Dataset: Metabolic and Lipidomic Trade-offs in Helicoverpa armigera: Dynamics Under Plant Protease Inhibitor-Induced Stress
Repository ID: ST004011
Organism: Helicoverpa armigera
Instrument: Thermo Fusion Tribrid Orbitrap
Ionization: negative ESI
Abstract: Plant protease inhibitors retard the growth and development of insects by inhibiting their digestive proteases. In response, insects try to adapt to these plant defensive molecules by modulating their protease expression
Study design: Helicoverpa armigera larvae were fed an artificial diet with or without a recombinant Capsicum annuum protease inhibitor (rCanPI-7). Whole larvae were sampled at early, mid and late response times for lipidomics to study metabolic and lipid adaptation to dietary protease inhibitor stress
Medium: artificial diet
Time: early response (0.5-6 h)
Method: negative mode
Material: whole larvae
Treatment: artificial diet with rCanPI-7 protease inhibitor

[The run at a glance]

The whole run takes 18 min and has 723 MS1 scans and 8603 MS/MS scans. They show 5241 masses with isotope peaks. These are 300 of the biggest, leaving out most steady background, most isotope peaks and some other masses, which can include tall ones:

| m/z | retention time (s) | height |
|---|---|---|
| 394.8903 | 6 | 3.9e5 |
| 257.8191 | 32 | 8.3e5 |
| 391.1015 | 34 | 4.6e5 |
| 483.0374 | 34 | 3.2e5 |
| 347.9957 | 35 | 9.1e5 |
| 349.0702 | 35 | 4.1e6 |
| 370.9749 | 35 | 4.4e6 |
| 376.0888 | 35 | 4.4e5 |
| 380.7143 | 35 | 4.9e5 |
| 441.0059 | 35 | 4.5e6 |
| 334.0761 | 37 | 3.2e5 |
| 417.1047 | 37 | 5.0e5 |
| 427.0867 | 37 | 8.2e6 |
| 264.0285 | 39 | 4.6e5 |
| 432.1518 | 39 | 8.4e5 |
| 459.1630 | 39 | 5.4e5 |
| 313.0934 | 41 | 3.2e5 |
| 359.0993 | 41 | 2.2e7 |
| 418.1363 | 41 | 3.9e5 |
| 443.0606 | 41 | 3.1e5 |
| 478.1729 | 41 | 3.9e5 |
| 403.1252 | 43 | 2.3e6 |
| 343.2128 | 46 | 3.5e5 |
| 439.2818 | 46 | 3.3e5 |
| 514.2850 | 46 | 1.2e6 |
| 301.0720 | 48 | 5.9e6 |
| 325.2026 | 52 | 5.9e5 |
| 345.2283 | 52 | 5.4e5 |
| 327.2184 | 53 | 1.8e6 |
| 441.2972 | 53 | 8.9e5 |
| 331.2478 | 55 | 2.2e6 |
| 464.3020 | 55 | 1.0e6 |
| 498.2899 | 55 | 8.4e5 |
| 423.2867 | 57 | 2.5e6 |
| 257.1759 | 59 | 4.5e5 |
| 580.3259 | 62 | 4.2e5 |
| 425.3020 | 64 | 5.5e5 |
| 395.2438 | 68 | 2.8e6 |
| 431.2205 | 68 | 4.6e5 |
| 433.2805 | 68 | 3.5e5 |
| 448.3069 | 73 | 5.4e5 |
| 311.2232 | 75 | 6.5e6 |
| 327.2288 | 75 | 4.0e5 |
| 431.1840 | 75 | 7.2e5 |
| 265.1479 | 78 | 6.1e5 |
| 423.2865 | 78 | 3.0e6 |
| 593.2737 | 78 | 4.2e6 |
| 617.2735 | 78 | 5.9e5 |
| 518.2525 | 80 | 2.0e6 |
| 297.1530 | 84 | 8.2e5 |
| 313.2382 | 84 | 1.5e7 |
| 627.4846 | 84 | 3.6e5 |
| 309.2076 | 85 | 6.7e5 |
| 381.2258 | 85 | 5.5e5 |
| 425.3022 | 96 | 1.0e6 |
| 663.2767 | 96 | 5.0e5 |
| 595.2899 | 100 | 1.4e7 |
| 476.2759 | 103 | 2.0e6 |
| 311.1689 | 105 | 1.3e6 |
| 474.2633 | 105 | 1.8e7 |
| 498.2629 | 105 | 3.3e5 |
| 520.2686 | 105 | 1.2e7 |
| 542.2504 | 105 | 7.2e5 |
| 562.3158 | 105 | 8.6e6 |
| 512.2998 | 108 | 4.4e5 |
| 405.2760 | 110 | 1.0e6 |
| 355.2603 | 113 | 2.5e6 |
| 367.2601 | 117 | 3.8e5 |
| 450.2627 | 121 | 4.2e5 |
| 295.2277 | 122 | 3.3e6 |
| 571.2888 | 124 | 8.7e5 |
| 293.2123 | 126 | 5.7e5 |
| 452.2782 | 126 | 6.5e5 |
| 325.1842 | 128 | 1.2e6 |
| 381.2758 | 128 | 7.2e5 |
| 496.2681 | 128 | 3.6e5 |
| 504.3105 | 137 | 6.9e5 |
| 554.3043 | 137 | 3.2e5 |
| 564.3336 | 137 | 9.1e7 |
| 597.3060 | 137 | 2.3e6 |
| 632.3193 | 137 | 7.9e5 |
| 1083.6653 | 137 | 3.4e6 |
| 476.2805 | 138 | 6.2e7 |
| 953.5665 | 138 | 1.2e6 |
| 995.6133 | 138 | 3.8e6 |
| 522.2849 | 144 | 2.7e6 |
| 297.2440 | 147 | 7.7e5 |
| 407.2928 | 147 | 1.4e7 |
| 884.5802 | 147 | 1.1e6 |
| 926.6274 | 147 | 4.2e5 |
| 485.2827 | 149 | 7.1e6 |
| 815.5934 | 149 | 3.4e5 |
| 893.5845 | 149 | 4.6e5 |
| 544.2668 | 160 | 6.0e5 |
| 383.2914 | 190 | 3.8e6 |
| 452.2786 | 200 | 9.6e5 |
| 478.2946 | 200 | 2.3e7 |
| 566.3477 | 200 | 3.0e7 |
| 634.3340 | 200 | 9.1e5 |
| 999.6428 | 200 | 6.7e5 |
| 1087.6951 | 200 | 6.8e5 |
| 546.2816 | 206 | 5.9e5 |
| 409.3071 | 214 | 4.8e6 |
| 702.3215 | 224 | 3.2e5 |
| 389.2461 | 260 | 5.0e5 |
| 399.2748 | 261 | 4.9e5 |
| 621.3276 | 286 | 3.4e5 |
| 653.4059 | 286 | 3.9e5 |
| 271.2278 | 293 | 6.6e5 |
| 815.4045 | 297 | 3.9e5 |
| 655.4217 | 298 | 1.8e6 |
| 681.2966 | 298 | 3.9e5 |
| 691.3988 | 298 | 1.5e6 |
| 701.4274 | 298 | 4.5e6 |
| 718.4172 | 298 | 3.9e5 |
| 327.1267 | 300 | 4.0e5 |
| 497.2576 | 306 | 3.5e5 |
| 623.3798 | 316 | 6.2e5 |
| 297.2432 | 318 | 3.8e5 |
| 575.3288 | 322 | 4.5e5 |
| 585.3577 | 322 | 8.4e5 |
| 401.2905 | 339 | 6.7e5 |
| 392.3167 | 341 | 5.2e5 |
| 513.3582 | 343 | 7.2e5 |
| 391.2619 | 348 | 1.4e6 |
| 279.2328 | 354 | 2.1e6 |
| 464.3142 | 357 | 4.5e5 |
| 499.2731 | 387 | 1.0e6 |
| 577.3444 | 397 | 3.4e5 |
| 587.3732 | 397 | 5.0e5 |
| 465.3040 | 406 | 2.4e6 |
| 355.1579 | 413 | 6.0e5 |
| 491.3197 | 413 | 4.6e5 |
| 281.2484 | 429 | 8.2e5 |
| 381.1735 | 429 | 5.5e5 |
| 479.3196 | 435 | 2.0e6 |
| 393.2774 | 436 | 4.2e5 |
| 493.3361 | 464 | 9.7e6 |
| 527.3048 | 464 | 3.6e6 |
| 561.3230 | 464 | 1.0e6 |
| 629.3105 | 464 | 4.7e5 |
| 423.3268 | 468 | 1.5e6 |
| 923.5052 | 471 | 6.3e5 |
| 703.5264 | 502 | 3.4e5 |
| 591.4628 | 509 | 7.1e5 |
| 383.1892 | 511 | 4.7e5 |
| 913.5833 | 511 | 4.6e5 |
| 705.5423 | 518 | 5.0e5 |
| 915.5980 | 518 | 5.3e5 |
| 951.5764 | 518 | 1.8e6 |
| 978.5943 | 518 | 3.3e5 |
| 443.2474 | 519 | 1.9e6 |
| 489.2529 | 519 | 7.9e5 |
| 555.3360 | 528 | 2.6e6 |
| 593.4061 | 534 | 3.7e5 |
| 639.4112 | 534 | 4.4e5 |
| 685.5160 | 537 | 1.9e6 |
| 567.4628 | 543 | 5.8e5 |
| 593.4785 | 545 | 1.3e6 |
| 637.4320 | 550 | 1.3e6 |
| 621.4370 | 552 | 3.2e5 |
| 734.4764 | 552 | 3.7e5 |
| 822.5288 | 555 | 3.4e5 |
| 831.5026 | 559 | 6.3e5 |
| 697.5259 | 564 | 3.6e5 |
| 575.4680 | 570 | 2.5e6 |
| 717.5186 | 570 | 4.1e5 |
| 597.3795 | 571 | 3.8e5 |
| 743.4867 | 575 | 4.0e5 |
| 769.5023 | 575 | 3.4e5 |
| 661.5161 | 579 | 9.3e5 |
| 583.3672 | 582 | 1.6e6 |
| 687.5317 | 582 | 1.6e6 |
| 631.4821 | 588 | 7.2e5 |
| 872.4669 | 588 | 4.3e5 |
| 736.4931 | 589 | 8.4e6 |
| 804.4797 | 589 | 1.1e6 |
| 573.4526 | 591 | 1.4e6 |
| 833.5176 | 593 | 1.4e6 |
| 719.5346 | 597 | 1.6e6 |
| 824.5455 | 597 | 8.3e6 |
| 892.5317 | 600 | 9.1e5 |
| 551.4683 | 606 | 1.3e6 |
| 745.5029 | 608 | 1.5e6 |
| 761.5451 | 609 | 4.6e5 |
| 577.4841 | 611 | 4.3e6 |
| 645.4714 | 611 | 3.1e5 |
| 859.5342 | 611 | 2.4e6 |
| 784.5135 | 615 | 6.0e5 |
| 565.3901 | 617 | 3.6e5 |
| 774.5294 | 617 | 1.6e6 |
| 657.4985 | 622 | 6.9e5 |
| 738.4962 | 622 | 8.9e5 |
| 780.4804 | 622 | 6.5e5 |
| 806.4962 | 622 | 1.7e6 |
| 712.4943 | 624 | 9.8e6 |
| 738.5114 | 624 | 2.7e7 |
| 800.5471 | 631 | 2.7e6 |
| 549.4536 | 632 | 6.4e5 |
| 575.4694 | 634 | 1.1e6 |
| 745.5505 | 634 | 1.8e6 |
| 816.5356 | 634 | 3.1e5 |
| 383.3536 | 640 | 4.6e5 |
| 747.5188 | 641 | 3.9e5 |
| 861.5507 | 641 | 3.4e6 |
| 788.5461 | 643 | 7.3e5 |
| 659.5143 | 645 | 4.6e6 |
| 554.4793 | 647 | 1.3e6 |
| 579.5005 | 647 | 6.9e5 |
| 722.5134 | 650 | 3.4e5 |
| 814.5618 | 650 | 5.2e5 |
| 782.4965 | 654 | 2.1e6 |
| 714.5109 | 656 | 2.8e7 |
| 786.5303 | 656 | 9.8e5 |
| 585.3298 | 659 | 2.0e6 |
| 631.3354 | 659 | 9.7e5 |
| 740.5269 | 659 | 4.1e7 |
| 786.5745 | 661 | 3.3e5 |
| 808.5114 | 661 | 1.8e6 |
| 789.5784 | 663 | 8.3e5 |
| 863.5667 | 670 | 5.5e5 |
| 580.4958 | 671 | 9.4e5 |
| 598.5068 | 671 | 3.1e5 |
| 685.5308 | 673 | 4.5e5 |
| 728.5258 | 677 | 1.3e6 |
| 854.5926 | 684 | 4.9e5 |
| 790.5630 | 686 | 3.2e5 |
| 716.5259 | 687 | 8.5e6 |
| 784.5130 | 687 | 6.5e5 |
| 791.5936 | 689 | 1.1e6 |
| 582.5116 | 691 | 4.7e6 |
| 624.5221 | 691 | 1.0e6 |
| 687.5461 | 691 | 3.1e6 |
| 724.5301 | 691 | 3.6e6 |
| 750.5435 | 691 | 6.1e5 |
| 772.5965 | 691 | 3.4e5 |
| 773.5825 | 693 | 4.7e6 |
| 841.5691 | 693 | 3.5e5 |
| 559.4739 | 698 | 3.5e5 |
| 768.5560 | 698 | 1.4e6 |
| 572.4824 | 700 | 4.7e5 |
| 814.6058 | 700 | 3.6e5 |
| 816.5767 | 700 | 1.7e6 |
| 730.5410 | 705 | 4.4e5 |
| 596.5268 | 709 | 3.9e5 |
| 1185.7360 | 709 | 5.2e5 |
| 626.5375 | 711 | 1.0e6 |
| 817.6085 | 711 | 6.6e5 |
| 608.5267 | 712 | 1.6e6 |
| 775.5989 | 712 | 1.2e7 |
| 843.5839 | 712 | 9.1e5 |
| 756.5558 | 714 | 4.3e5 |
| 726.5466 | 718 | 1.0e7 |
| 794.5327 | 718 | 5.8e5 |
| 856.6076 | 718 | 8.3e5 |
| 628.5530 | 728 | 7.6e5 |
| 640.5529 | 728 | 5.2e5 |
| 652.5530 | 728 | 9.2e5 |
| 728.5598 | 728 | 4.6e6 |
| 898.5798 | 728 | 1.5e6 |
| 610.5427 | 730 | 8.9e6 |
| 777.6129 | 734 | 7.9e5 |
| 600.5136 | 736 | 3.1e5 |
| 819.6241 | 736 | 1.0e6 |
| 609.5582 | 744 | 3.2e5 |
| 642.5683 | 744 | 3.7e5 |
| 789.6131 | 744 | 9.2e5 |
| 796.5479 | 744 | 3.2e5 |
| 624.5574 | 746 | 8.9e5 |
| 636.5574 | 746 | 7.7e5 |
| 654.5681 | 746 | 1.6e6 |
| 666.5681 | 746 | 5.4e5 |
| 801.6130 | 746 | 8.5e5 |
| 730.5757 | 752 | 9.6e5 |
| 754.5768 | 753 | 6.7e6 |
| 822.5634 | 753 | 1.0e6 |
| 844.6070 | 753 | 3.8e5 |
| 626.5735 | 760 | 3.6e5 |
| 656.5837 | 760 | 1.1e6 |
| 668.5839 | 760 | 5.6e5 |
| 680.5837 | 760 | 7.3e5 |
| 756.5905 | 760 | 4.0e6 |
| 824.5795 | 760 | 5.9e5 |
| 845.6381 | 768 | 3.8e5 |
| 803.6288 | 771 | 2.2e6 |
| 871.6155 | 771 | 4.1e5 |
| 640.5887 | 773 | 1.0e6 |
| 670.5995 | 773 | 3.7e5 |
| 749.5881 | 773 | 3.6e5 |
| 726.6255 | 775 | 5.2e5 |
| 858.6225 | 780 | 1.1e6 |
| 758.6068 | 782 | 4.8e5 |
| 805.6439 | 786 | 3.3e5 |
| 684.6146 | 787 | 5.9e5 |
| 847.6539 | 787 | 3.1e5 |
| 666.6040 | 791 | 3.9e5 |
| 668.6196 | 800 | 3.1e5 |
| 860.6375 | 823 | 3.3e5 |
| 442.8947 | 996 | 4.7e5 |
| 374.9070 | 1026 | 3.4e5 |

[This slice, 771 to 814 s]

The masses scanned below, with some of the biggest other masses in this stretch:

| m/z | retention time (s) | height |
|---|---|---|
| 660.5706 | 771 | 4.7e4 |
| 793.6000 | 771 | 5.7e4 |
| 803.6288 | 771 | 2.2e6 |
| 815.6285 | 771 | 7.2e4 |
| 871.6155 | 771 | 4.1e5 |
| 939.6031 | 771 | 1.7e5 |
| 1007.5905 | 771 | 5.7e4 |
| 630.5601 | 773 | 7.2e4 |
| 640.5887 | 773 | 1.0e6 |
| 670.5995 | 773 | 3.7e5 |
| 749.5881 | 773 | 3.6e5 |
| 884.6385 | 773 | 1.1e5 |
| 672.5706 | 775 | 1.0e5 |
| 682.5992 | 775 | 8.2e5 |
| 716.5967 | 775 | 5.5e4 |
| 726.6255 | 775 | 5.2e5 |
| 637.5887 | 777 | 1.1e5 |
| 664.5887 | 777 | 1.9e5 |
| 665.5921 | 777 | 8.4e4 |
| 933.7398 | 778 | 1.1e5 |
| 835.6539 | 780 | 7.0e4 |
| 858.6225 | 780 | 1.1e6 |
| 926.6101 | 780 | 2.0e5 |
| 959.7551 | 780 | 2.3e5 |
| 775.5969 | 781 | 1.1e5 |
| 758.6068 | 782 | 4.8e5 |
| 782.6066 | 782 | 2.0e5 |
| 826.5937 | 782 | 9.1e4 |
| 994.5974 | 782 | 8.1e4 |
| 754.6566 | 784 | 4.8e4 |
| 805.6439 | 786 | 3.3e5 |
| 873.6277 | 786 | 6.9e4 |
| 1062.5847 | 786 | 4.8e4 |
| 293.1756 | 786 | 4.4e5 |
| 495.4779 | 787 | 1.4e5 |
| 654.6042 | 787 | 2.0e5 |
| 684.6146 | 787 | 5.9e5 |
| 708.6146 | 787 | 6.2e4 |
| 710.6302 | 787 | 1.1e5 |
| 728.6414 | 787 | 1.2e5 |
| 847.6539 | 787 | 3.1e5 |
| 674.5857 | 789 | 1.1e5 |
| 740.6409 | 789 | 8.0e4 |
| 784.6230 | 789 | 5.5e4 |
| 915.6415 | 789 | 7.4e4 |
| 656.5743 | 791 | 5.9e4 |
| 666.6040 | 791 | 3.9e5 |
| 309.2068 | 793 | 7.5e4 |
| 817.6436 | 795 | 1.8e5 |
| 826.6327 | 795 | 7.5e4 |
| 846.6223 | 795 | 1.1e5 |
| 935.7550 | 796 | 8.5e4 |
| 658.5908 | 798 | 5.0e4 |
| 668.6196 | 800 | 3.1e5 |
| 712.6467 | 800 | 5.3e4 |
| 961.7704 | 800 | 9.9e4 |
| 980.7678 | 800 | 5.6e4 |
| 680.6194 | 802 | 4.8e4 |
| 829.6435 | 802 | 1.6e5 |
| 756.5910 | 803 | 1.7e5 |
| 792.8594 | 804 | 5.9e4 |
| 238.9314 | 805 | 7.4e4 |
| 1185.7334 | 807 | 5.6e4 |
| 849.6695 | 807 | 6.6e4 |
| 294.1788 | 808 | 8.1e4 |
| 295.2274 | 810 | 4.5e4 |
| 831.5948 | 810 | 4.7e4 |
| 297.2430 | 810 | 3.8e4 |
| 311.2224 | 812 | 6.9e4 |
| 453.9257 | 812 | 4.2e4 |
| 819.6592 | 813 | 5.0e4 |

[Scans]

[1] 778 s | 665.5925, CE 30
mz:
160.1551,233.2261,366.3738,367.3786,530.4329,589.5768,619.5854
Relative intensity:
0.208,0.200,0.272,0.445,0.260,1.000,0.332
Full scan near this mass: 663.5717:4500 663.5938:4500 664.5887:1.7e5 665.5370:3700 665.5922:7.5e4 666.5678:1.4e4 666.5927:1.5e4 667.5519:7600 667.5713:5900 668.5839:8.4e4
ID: Best ion formula, uncertain: C41H78NO5-. What was isolated is the M+1 isotope of that ion. Estimated probability 0.80.

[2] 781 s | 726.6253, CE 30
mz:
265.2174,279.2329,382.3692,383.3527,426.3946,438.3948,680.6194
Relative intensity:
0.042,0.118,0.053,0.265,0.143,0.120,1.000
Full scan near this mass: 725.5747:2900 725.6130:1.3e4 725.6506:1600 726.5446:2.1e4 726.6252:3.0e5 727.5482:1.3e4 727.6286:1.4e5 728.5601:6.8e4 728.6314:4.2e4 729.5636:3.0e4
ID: The ion is C43H84NO7-. Estimated probability 1.00. Likely class: Sphingolipids.

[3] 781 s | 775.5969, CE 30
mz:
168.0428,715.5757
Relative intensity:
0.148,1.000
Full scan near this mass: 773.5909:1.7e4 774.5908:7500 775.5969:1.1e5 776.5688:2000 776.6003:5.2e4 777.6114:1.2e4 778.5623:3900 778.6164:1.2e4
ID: sphingomyelin; SM 36:1;O2; C41H83N2O6P; [M+HCOO]-.

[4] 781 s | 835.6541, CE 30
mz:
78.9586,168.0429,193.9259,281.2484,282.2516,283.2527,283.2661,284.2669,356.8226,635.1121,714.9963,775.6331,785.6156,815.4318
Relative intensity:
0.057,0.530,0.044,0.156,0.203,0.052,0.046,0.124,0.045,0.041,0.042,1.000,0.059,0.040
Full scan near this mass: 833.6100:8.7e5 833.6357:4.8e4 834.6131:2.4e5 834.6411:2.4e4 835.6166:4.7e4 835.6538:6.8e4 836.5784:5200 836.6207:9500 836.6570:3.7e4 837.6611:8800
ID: A weak lead: SM 39:0;O3, C44H91N2O7P, [M+HCOO]-. Estimated probability 0.81.

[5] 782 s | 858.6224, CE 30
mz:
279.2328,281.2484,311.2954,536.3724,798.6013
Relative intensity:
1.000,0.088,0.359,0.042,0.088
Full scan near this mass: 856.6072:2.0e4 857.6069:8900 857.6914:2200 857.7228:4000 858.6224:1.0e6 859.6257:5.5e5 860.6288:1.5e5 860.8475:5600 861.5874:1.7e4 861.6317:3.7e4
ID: Fragment formulas: 798.6013 C45H85NO8P-, 311.2954 C20H39O2-, 281.2484 C18H33O2-, 279.2328 C18H31O2-. phosphatidylcholine; PC 18:2_20:0; C46H88NO8P; [M+HCOO]-.

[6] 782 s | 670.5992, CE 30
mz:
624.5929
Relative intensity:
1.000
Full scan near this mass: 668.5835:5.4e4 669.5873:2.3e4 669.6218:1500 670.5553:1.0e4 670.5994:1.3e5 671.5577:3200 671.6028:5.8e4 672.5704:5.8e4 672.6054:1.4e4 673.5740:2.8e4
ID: The ion is C40H80NO6-. Estimated probability 1.00. Likely class: Sphingolipids.

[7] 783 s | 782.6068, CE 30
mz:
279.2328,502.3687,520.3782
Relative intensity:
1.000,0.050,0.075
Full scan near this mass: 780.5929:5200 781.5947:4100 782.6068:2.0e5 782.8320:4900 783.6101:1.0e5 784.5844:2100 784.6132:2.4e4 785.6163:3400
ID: Ion C45H85NO7P-, likely [M-H]- of C45H86NO7P; structure open. Estimated probability 0.99. Likely class: Glycerophospholipids.

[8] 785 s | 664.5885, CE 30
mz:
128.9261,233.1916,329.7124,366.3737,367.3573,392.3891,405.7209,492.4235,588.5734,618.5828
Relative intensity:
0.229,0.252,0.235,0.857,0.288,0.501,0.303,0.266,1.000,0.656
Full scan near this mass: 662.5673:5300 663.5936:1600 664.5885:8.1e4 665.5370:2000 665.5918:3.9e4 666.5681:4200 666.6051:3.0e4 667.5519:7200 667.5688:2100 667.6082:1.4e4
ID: The ion is C41H78NO5-. Estimated probability 0.99.

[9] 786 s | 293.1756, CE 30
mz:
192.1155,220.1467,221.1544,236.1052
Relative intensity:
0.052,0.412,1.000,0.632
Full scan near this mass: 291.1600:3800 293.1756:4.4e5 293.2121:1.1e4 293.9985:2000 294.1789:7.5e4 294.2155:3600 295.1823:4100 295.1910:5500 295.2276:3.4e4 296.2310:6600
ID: The ion is best explained as C17H25O4-.

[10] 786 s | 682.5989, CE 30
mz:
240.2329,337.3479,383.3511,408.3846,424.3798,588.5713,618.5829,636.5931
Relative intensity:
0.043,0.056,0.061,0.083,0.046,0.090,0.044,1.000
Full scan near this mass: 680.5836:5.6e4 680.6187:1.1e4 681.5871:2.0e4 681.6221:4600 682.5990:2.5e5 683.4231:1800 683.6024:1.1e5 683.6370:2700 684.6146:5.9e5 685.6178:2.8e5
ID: The ion is C41H80NO6-. Estimated probability 1.00.

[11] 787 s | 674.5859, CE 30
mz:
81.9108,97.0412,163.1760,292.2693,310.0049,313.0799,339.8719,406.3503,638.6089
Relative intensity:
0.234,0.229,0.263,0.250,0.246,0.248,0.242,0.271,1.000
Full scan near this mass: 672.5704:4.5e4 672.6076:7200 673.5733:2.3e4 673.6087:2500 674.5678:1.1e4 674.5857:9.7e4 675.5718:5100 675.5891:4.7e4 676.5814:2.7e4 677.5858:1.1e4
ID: Formula candidates: C40H81ClNO4- 0.19. Neutral losses: HCl to 638.6089.

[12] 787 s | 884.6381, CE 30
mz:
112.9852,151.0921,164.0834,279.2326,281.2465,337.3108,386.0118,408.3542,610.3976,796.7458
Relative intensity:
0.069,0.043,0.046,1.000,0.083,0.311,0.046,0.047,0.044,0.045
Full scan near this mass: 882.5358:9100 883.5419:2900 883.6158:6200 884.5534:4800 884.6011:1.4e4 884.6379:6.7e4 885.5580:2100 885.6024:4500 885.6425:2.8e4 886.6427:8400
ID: Assigned ions: 337.3108 C22H41O2-, 279.2326 C18H31O2-. Lipid PC 40:3 (C48H90NO8P, [M+HCOO]-); chains and positions are not fixed. Estimated probability 0.96.

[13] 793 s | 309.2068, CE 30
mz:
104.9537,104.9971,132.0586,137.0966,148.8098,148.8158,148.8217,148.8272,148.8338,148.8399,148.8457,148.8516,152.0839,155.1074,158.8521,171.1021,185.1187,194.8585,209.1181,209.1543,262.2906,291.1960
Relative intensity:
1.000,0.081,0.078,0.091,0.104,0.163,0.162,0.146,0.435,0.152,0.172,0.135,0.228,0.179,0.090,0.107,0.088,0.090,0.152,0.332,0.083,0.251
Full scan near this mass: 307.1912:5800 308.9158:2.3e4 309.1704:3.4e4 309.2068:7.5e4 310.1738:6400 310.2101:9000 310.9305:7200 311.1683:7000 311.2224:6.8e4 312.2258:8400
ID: Fragments: 291.1960 C18H27O3-, 209.1543 C13H21O2-, 209.1181 C12H17O3-, 155.1074 C9H15O2-. The ion is C18H29O4-. Some main peaks are unassigned, so the spectrum may be mixed.

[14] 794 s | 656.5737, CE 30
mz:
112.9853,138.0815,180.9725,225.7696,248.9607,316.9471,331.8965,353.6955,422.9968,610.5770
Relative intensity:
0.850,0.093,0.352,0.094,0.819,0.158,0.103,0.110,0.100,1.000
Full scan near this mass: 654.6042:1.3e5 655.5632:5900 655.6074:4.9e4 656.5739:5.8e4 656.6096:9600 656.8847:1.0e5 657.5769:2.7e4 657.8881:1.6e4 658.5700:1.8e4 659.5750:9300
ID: Reads as inorganic or metal-containing ion. Estimated probability 0.80. The spectrum may be mixed.

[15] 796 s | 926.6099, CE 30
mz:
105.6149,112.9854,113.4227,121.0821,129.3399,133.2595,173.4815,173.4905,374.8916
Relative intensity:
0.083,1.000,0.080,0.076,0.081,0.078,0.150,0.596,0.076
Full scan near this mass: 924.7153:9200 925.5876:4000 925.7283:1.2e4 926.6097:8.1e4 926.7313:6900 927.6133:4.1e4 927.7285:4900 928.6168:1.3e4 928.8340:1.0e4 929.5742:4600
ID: This mass peaks at the same time as that of scan 5, and together they fit one molecule, C46H88NO8P, as [M+HCOO]- there and [M+HCOO+HCOONa]- here. That would make the ion C48H90NNaO12P-.

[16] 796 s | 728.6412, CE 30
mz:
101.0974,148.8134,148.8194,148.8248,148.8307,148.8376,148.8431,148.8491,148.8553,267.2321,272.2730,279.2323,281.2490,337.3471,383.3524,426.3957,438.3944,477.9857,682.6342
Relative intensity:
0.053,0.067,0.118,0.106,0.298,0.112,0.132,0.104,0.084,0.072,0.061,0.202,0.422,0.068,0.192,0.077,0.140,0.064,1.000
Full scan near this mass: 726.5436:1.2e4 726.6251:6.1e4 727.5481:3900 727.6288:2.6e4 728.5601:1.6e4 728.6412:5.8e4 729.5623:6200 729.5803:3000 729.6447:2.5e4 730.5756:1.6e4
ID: The ion is C43H86NO7-. Estimated probability 1.00. Likely class: Sphingolipids.

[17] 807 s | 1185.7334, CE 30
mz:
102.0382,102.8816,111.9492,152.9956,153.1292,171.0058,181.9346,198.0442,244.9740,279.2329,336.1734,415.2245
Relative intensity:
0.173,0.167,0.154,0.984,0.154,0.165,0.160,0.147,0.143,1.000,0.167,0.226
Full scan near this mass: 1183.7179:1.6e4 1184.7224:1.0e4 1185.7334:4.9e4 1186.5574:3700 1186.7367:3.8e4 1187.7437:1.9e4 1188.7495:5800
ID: [M-H]- of C63H112O16P2; a weak lead is 1,2,2'-trilinoleoyl-,1'-monolysocardiolipin, CCCCCC=CCC=CCCCCCCCC(=O)OCC(COP(=O)(O)OCC(O)COP(=O)(O)OCC(CO)OC(=O)CCCCCCCC=CCC=CCCCCC)OC(=O)CCCCCCCC=CCC=CCCCCC or something close to it. Estimated probability 0.50. Likely class: Glycerophospholipids.

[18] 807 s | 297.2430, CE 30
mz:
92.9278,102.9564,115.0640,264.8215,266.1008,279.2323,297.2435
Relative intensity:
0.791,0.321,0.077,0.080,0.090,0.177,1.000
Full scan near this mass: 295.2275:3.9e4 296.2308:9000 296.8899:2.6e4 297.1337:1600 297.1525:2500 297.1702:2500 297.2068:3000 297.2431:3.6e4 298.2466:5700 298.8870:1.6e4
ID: Reads as inorganic or metal-containing ion. Estimated probability 0.80.

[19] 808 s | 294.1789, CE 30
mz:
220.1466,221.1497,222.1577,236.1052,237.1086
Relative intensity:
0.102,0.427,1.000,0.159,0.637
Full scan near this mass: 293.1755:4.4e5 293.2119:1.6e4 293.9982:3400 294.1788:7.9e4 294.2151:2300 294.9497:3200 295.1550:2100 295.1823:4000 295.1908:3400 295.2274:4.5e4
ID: The ion is C17H25O4-. What was isolated is the M+1 isotope of that ion.

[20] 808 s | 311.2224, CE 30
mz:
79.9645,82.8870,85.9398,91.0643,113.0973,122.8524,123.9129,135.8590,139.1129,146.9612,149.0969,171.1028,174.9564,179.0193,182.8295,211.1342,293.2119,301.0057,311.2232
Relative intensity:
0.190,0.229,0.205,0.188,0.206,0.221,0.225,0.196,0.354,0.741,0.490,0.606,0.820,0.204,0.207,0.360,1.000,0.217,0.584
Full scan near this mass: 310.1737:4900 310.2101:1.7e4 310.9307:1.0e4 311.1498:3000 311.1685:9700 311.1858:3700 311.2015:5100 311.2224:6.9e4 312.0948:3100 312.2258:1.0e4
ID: The ion is C18H31O4-. This scan alone may not settle the call.

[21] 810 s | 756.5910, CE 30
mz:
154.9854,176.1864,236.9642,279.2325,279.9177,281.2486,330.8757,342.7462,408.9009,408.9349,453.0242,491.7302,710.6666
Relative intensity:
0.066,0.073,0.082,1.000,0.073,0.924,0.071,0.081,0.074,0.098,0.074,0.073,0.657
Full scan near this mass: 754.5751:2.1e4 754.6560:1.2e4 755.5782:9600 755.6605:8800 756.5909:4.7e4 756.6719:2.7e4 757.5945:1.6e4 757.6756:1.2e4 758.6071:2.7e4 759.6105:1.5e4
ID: Ion C43H83NO7P-, likely [M-H]- of C43H84NO7P; structure open. Estimated probability 0.92. Likely class: Glycerophospholipids. This scan alone may not settle the call.

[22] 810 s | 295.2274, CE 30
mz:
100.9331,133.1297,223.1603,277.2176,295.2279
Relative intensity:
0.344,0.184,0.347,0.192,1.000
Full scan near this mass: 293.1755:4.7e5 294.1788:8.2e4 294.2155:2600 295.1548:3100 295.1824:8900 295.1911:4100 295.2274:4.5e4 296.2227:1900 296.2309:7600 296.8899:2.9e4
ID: Best ion formula, uncertain: C18H31O3-.

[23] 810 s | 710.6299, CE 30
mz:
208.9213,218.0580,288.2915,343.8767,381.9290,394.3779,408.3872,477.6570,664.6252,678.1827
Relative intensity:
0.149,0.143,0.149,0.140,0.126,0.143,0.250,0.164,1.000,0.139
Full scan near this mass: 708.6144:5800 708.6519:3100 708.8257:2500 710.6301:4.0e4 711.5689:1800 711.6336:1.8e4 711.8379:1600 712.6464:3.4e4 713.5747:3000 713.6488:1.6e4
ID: Peaks explained: 664.6252 C42H82NO4-, 288.2915 C17H38NO2-. The ion is C43H84NO6-.

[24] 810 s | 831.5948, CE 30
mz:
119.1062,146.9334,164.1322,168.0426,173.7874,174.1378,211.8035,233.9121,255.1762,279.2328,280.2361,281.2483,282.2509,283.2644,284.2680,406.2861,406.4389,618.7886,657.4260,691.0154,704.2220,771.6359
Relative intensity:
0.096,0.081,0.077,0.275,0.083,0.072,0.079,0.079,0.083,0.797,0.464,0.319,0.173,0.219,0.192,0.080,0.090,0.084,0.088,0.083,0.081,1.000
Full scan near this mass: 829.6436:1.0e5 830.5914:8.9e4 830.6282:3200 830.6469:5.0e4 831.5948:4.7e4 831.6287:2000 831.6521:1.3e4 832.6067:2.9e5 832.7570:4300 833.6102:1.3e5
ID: The ion is C45H85NO10P-. What was isolated is the M+1 isotope of that ion.

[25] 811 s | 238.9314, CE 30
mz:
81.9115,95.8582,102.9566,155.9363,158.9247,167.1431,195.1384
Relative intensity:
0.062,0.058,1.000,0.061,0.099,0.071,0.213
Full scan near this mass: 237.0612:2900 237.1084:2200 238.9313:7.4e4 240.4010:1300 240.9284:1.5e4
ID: Reads as inorganic or metal-containing ion. Estimated probability 0.80.

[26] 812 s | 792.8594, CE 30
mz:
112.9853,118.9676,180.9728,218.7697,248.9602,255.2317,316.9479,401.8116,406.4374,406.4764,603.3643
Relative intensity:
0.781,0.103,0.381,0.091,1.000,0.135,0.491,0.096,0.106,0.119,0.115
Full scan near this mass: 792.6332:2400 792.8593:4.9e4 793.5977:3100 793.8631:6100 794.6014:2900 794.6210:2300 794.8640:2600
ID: Probably not a sample metabolite as such: salt cluster ion, C12H8O20F6Na9-. Estimated probability 0.64.

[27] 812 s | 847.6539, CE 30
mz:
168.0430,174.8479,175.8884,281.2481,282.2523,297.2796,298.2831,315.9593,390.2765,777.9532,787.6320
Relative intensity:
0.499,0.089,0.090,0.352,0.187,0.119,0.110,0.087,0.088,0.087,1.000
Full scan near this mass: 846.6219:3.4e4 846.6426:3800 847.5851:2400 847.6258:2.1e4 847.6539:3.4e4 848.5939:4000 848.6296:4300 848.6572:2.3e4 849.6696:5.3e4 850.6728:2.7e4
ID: Probably SM 40:1;O3, C45H91N2O7P, as [M+HCOO]-. Estimated probability 0.77.

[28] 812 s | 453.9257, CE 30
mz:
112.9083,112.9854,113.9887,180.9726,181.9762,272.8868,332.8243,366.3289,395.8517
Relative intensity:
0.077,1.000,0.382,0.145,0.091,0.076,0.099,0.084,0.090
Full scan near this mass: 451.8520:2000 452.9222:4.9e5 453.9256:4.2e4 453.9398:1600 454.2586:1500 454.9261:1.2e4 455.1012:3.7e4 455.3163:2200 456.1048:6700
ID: Reads as inorganic or metal-containing ion. Estimated probability 0.80.

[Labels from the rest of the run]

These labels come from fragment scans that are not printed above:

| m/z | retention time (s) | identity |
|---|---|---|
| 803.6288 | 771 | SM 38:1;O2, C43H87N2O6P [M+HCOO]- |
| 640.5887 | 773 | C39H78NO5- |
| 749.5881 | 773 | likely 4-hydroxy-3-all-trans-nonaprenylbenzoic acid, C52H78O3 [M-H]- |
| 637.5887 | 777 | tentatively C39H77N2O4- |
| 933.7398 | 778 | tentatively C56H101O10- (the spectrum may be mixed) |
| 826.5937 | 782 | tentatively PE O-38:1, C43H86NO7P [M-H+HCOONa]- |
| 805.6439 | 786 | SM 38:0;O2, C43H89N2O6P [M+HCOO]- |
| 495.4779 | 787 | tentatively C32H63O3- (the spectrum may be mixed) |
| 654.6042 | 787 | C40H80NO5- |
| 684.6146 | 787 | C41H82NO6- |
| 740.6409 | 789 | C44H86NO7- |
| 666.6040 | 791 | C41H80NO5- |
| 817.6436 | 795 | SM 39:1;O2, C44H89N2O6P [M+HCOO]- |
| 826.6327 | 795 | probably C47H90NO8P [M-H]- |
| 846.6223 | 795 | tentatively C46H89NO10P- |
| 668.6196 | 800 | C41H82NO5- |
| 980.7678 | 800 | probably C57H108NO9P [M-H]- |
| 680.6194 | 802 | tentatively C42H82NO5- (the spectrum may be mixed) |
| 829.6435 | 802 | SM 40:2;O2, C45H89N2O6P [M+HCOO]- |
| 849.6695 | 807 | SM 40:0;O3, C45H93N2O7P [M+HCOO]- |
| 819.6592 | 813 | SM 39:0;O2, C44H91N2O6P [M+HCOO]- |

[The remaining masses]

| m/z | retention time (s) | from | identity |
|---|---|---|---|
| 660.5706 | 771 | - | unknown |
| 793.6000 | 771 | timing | probably [M+Cl]- of the molecule that gives 803.6288 (SM 38:1;O2) |
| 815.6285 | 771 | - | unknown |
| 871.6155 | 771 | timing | probably [M+HCOO+HCOONa]- of the molecule that gives 803.6288 (SM 38:1;O2) |
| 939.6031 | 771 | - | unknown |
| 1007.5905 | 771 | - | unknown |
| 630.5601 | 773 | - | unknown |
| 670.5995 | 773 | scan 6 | C40H80NO6- |
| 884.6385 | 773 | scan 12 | PC 40:3, C48H90NO8P [M+HCOO]- |
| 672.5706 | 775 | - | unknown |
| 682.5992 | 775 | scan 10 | C41H80NO6- |
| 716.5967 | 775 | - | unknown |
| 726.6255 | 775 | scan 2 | C43H84NO7- |
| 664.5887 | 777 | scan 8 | C41H78NO5- |
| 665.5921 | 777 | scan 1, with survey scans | probably an isotope peak of 664.5887 |
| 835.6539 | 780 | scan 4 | tentatively SM 39:0;O3, C44H91N2O7P [M+HCOO]- |
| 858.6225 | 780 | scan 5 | PC 18:2_20:0, C46H88NO8P [M+HCOO]- |
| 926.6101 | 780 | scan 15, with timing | probably [M+HCOO+HCOONa]- of the molecule that gives 858.6225 (PC 18:2_20:0) |
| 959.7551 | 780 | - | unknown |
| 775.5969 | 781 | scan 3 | SM 36:1;O2, C41H83N2O6P [M+HCOO]- |
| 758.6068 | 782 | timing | probably [M-H]- of the molecule that gives 826.5937 (tentatively PE O-38:1) |
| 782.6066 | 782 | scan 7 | probably C45H86NO7P [M-H]- |
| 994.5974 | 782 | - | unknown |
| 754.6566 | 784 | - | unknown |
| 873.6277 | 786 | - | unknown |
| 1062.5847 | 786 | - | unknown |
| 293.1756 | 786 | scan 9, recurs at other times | C17H25O4- (perhaps background, or a peak's tail) |
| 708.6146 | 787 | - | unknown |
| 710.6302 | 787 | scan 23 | probably C43H84NO6- |
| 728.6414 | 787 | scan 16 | C43H86NO7- |
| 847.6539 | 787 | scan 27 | likely SM 40:1;O3, C45H91N2O7P [M+HCOO]- |
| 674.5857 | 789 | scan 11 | unknown |
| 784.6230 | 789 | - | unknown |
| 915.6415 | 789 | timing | probably [M+HCOO+HCOONa]- of the molecule that gives 847.6539 (likely SM 40:1;O3) |
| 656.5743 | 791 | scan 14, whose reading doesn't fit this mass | unknown |
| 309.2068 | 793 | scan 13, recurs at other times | probably C18H29O4- (the spectrum may be mixed) (perhaps background, or a peak's tail) |
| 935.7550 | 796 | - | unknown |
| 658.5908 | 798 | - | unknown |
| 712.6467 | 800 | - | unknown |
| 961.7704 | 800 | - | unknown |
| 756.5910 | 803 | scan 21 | probably C43H84NO7P [M-H]- |
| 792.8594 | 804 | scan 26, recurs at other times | probably a salt cluster ion (perhaps background, or a peak's tail) |
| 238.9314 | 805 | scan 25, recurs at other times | probably an inorganic or metal-containing ion (perhaps background, or a peak's tail) |
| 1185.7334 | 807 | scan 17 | tentatively 1,2,2'-trilinoleoyl-,1'-monolysocardiolipin or an isomer, C63H112O16P2 [M-H]- |
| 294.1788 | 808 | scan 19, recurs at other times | perhaps an isotope peak of C17H25O4- (perhaps background, or a peak's tail) |
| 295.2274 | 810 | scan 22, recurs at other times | tentatively C18H31O3- (perhaps background, or a peak's tail) |
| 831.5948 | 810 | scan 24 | perhaps an isotope peak of C45H85NO10P- |
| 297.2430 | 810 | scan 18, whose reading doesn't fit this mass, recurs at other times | unknown (perhaps background, or a peak's tail) |
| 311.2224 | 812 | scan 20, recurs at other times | probably C18H31O4- (perhaps background, or a peak's tail) |
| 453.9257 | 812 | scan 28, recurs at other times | probably an inorganic or metal-containing ion (perhaps background, or a peak's tail) |

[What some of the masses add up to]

- At 771 s, 3 masses probably come from one molecule, SM 38:1;O2 (C43H87N2O6P): 803.6288 [M+HCOO]-, 793.6000 [M+Cl]- and 871.6155 [M+HCOO+HCOONa]-.
- At 780 s, 2 masses probably come from one molecule, PC 18:2_20:0 (C46H88NO8P): 858.6225 [M+HCOO]- and 926.6101 [M+HCOO+HCOONa]-.
- At 782 s, 2 masses probably come from one molecule, tentatively PE O-38:1 (C43H86NO7P): 826.5937 [M-H+HCOONa]- and 758.6068 [M-H]-.
- At 787 s, 2 masses probably come from one molecule, likely SM 40:1;O3 (C45H91N2O7P): 847.6539 [M+HCOO]- and 915.6415 [M+HCOO+HCOONa]-.